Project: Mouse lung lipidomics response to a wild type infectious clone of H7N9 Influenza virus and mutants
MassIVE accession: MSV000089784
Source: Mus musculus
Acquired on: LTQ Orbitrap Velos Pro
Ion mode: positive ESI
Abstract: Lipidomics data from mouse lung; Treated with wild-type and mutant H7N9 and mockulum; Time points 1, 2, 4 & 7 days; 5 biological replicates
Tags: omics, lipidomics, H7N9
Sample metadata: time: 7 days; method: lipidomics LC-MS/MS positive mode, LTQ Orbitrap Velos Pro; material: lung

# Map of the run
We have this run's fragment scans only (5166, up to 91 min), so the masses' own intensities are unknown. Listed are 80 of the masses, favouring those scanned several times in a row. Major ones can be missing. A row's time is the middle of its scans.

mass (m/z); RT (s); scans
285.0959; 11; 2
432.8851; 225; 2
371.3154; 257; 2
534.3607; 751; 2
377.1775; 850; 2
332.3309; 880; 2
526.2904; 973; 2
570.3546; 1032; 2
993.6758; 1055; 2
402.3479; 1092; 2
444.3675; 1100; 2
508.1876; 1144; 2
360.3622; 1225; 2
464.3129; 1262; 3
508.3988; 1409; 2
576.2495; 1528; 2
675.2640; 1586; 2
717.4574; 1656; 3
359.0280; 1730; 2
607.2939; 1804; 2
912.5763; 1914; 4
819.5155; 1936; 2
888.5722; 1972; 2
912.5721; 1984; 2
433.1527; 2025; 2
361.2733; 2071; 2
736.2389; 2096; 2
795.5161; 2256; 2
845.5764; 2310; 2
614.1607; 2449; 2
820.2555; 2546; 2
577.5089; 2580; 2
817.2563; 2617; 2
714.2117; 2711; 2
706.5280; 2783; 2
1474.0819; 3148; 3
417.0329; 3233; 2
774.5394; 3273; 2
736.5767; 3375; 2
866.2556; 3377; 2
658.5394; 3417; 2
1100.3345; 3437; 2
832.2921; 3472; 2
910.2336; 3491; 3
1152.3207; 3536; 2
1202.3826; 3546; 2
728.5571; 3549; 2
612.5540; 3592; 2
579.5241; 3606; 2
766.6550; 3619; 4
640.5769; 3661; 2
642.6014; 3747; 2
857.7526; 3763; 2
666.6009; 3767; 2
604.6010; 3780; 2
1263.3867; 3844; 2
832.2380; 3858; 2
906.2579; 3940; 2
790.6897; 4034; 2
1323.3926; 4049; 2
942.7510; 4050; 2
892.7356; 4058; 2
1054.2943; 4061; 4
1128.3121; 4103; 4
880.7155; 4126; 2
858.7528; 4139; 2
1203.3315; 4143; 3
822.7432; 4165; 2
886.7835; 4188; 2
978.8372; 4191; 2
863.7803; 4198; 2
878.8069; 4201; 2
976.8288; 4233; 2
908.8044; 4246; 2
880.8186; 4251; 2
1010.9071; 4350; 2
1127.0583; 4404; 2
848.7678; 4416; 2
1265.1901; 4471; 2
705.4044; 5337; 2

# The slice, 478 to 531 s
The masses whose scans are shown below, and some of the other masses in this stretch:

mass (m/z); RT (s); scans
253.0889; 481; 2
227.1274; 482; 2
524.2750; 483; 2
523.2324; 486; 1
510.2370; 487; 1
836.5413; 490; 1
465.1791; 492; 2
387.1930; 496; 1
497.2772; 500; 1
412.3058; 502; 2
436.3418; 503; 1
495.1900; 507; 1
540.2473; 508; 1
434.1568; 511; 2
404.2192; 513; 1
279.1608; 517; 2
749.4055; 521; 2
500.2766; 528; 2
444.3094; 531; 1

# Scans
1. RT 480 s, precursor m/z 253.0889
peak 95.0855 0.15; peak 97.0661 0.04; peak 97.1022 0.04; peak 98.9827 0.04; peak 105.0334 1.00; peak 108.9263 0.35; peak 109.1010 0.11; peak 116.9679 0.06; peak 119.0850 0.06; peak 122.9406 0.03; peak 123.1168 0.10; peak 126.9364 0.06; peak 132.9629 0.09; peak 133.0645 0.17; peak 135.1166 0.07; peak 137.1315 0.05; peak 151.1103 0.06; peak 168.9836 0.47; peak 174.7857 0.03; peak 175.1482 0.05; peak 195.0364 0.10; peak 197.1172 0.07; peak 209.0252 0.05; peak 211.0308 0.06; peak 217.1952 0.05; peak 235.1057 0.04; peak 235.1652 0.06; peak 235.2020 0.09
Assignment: Small ions: 135.1166 C10H15+, 123.1168 C9H15+, 119.0850 C9H11+, 109.1010 C8H13+, 95.0855 C7H11+. No confident formula. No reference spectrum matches.

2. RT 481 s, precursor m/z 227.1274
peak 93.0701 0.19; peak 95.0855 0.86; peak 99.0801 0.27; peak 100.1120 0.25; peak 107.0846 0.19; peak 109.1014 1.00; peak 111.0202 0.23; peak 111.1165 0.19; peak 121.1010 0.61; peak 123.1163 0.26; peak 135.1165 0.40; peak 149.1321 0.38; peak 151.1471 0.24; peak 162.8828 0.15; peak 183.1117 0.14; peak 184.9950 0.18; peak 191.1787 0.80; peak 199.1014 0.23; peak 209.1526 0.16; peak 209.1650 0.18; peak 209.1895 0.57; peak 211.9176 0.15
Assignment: C12H19O4+; most likely C12H18O4 as [M+H]+. No structure assigned.
Annotated peaks:
  149.1321 = C11H17+ loss of CH2O4
  135.1165 = C10H15+ loss of C2H4O4
  123.1163 = C9H15+ loss of C3H4O4
  121.1010 = C9H13+ loss of C3H6O4
  111.1165 = C8H15+ loss of C4H4O4
  109.1014 = C8H13+ loss of C4H6O4
  107.0846 = C8H11+ loss of C4H8O4
  99.0801 = C6H11O+ loss of C6H8O3
  95.0855 = C7H11+ loss of C5H8O4
  93.0701 = C7H9+ loss of C5H10O4

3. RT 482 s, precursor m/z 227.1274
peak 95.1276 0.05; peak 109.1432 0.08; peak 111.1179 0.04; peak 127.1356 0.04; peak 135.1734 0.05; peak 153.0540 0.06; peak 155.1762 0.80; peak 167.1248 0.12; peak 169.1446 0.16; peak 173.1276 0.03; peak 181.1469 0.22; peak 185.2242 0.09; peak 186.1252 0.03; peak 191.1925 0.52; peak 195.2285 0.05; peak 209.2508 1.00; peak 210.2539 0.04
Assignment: Tentative composition C12H19O4+. A better scan would help confirm this. Much of the strong signal is not assigned to this ion.

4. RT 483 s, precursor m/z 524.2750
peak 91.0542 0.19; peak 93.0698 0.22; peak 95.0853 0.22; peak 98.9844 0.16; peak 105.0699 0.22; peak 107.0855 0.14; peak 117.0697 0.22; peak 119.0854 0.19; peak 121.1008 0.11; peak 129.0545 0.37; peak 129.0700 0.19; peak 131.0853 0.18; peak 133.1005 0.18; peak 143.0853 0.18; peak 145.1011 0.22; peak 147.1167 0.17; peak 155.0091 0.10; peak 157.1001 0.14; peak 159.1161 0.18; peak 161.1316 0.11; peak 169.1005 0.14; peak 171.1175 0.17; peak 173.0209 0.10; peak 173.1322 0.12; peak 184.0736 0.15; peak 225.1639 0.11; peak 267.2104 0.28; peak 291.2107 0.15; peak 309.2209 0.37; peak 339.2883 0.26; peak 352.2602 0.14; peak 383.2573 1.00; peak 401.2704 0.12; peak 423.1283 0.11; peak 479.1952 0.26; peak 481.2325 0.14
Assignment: Composition C27H43NO7P+; not identified further.
Annotated peaks:
  401.2704 = C25H37O4+ loss of C2H6NO3P
  383.2573 = C25H35O3+ loss of C2H8NO4P
  339.2883 = C21H39O3+ loss of C6H4NO4P
  309.2209 = C22H29O+
  291.2107 = C22H27+
  267.2104 = C20H27+
  225.1639 = C17H21+
  184.0736 = C5H15NO4P+
  173.1322 = C13H17+
  173.0209 = C3H10O6P+
  171.1175 = C13H15+
  169.1005 = C13H13+
  161.1316 = C12H17+
  159.1161 = C12H15+
  147.1167 = C11H15+
  145.1011 = C11H13+
  143.0853 = C11H11+
  133.1005 = C10H13+
  131.0853 = C10H11+
  129.0700 = C10H9+
  129.0545 = C6H9O3+
  121.1008 = C9H13+
  119.0854 = C9H11+
  117.0697 = C9H9+
  107.0855 = C8H11+
  105.0699 = C8H9+
  98.9844 = H4O4P+
  95.0853 = C7H11+
  93.0698 = C7H9+
  91.0542 = C7H7+

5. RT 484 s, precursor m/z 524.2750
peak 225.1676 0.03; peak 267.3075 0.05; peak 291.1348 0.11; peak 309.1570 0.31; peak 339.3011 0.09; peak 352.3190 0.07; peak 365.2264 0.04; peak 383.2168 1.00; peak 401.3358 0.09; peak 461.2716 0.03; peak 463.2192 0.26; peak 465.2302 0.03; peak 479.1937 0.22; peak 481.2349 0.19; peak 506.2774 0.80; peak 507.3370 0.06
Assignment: Tentative composition C29H38N3O6+.
Annotated peaks:
  481.2349 = C27H33N2O6+ loss of C2H5N
  383.2168 = C19H31N2O6+ loss of C10H7N
  309.1570 = C16H23NO5+•
  291.1348 = C15H19N2O4+

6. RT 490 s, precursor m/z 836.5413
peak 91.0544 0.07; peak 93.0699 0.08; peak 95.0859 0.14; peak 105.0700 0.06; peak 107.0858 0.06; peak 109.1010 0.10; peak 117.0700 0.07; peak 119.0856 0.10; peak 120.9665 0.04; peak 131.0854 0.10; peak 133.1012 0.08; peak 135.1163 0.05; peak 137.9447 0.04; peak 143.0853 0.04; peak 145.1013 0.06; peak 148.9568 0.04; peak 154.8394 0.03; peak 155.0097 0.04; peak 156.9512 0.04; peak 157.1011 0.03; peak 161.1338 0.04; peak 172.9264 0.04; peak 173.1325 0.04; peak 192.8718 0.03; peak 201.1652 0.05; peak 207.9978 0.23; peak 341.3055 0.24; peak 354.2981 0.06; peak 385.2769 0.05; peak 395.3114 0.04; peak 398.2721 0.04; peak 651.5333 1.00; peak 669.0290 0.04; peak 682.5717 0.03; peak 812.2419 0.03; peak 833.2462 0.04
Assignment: phosphatidylserine; PS 40:6; C46H78NO10P; [M+H]+.
Annotated peaks:
  341.3055 = C21H41O3+
  173.1325 = C13H17+
  155.0097 = C3H8O5P+
  145.1013 = C11H13+
  143.0853 = C11H11+
  135.1163 = C10H15+
  133.1012 = C10H13+
  131.0854 = C10H11+
  119.0856 = C9H11+
  117.0700 = C9H9+
  109.1010 = C8H13+
  107.0858 = C8H11+
  105.0700 = C8H9+
  95.0859 = C7H11+
  93.0699 = C7H9+
  91.0544 = C7H7+

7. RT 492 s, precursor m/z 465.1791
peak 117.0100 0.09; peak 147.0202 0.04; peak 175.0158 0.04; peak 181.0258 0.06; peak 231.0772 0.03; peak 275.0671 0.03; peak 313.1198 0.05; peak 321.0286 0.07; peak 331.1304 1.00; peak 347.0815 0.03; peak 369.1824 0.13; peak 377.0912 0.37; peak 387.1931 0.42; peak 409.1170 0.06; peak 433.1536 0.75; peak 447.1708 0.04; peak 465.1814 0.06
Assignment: Precursor loses CH4O to 433.1536. Candidate ion formulas, none certain: C20H35O8P2+, score 0.58. The first would be C20H34O8P2 as [M+H]+. Assuming C20H35O8P2+: fragments: 433.1536 C19H31O7P2+, 409.1170 C16H27O8P2+, 377.0912 C15H23O7P2+, 369.1824 C19H30O5P+, 321.0286 C11H15O7P2+, 313.1198 C15H22O5P+, 181.0258 C5H10O5P+, 175.0158 C6H8O4P+. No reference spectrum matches.

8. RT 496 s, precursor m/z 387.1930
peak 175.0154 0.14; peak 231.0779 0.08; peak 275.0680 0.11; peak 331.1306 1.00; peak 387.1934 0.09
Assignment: Precursor loses C4H8 to 331.1306. Candidate ion formulas, none certain: C19H32O6P+, score 0.20. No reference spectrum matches.

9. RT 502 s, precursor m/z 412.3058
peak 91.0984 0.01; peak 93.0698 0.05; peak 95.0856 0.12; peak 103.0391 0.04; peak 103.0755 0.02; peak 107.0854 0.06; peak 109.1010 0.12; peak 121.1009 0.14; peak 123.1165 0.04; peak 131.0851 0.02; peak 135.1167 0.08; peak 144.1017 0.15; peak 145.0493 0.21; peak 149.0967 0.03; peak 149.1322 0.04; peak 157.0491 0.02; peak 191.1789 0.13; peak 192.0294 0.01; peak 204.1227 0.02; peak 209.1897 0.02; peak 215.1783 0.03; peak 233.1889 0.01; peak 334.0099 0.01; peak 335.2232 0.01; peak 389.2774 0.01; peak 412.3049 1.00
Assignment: Tentative composition C23H42NO5+.
Annotated peaks:
  412.3049 = precursor
  233.1889 = C16H25O+ loss of C7H17NO4
  209.1897 = C14H25O+
  204.1227 = C9H18NO4+
  191.1789 = C14H23+
  157.0491 = C7H9O4+
  149.1322 = C11H17+
  149.0967 = C10H13O+
  145.0493 = C6H9O4+
  144.1017 = C7H14NO2+
  135.1167 = C10H15+
  131.0851 = C10H11+
  123.1165 = C9H15+
  121.1009 = C9H13+
  109.1010 = C8H13+
  107.0854 = C8H11+
  103.0755 = C5H11O2+
  103.0391 = C4H7O3+
  95.0856 = C7H11+
  93.0698 = C7H9+

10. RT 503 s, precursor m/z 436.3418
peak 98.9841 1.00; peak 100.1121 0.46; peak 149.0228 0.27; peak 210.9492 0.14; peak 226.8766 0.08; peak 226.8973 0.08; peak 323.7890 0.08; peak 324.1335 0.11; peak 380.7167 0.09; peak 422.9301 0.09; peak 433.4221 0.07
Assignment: Tentative composition C26H46NO4+. The call may need more than this one scan.

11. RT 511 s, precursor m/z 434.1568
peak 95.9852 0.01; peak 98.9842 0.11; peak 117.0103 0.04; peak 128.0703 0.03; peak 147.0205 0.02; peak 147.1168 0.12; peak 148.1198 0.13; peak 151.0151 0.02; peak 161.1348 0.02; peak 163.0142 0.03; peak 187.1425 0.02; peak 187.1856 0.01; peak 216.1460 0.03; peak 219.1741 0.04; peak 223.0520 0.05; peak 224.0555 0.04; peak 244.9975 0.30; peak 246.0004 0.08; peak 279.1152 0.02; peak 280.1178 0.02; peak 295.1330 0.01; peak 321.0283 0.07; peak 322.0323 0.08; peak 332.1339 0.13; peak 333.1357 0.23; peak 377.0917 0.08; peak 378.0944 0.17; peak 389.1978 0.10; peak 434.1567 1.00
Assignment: Precursor loses C4H8 to 378.0944. Small ions: 147.1168 C11H15+. No confident formula. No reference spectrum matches.

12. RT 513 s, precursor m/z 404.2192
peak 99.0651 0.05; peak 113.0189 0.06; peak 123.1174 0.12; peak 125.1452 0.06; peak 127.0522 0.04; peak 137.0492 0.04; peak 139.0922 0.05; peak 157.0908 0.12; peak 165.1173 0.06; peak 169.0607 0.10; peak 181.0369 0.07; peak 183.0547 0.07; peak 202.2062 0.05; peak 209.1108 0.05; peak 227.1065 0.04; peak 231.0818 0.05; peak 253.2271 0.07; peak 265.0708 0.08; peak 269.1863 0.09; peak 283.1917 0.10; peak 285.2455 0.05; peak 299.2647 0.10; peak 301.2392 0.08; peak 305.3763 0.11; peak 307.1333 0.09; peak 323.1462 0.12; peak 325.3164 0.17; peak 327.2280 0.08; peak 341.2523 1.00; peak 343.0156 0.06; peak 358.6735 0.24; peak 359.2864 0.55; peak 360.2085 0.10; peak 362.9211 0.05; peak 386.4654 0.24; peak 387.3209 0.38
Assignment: Small ions: 169.0607 C7H9N2O3+, 123.1174 C9H15+. No confident formula. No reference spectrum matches.

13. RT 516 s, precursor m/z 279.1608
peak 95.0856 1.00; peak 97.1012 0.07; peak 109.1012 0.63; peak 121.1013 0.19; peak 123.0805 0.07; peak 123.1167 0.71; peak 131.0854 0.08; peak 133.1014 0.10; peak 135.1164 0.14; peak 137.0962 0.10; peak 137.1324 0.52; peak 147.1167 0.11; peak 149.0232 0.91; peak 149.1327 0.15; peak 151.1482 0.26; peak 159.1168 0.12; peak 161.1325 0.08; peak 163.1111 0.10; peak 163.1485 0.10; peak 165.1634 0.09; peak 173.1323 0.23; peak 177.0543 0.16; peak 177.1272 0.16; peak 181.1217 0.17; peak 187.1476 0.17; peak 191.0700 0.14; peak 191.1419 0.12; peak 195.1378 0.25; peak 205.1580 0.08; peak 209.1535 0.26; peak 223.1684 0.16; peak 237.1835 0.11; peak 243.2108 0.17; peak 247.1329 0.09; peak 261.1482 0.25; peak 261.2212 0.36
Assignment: Candidate ion formulas, none certain: C13H27O4S+, score 0.62. The first would be C13H26O4S as [M+H]+. Assuming C13H27O4S+: fragments: 209.1535 C13H21O2+, 195.1378 C12H19O2+, 181.1217 C11H17O2+, 177.1272 C12H17O+, 173.1323 C13H17+, 165.1634 C12H21+, 163.1485 C12H19+, 163.1111 C11H15O+, 161.1325 C12H17+, 159.1168 C12H15+, 151.1482 C11H19+, 149.1327 C11H17+, 147.1167 C11H15+, 137.1324 C10H17+, 137.0962 C9H13O+, 135.1164 C10H15+, 133.1014 C10H13+, 131.0854 C10H11+, 123.1167 C9H15+, 123.0805 C8H11O+, 121.1013 C9H13+, 109.1012 C8H13+, 97.1012 C7H13+, 95.0856 C7H11+. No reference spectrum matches.

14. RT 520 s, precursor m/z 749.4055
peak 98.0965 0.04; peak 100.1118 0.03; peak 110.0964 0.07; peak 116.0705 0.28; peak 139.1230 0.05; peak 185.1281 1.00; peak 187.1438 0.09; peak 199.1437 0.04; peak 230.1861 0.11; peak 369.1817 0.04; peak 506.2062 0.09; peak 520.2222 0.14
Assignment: Small ions: 116.0705 C5H10NO2+, 110.0964 C7H12N+. No confident formula. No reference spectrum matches.

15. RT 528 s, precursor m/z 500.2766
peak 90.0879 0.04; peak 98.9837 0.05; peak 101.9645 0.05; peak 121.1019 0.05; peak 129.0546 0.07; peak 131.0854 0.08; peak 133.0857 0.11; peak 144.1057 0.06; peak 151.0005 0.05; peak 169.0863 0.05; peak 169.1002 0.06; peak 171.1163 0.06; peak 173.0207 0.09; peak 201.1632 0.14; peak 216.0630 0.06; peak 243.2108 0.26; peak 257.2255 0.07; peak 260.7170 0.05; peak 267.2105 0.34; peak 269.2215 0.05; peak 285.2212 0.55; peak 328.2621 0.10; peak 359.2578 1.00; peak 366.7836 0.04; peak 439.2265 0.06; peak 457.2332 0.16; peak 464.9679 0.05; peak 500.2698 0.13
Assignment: Probably LPE 20:5, C25H42NO7P, as [M+H]+.
Annotated peaks:
  457.2332 = C23H38O7P+ loss of C2H5N
  359.2578 = C23H35O3+ loss of C2H8NO4P
  328.2621 = C22H34NO+ loss of C3H9O6P
  285.2212 = C20H29O+
  267.2105 = C20H27+
  257.2255 = C19H29+
  243.2108 = C18H27+
  216.0630 = C5H15NO6P+
  201.1632 = C15H21+
  173.0207 = C3H10O6P+
  171.1163 = C13H15+
  169.1002 = C13H13+
  169.0863 = C9H13O3+
  131.0854 = C10H11+
  129.0546 = C6H9O3+
  121.1019 = C9H13+
  98.9837 = H4O4P+

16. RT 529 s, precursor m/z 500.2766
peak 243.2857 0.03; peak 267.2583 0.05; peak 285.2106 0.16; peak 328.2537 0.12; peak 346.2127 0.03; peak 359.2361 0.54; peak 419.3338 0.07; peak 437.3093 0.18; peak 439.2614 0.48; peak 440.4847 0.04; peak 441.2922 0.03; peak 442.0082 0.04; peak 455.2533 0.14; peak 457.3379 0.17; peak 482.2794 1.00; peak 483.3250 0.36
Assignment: Tentative composition C25H43NO7P+. A better scan would help confirm this.

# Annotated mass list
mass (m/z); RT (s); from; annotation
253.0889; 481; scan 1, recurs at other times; unknown (perhaps background, or a peak's tail)
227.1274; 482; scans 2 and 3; probably C12H18O4 [M+H]+
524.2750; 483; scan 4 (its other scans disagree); C27H43NO7P+
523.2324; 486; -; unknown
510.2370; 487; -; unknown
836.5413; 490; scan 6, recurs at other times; PS 40:6, C46H78NO10P [M+H]+ (perhaps background, or a peak's tail)
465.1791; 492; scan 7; unknown
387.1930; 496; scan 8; unknown
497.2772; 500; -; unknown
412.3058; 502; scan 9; tentatively C23H42NO5+
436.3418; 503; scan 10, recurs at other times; tentatively C26H46NO4+ (perhaps background, or a peak's tail)
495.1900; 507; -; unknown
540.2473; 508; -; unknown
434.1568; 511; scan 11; unknown
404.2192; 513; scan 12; unknown
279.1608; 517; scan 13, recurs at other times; unknown (perhaps background, or a peak's tail)
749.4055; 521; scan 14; unknown
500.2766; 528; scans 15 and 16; likely LPE 20:5, C25H42NO7P [M+H]+
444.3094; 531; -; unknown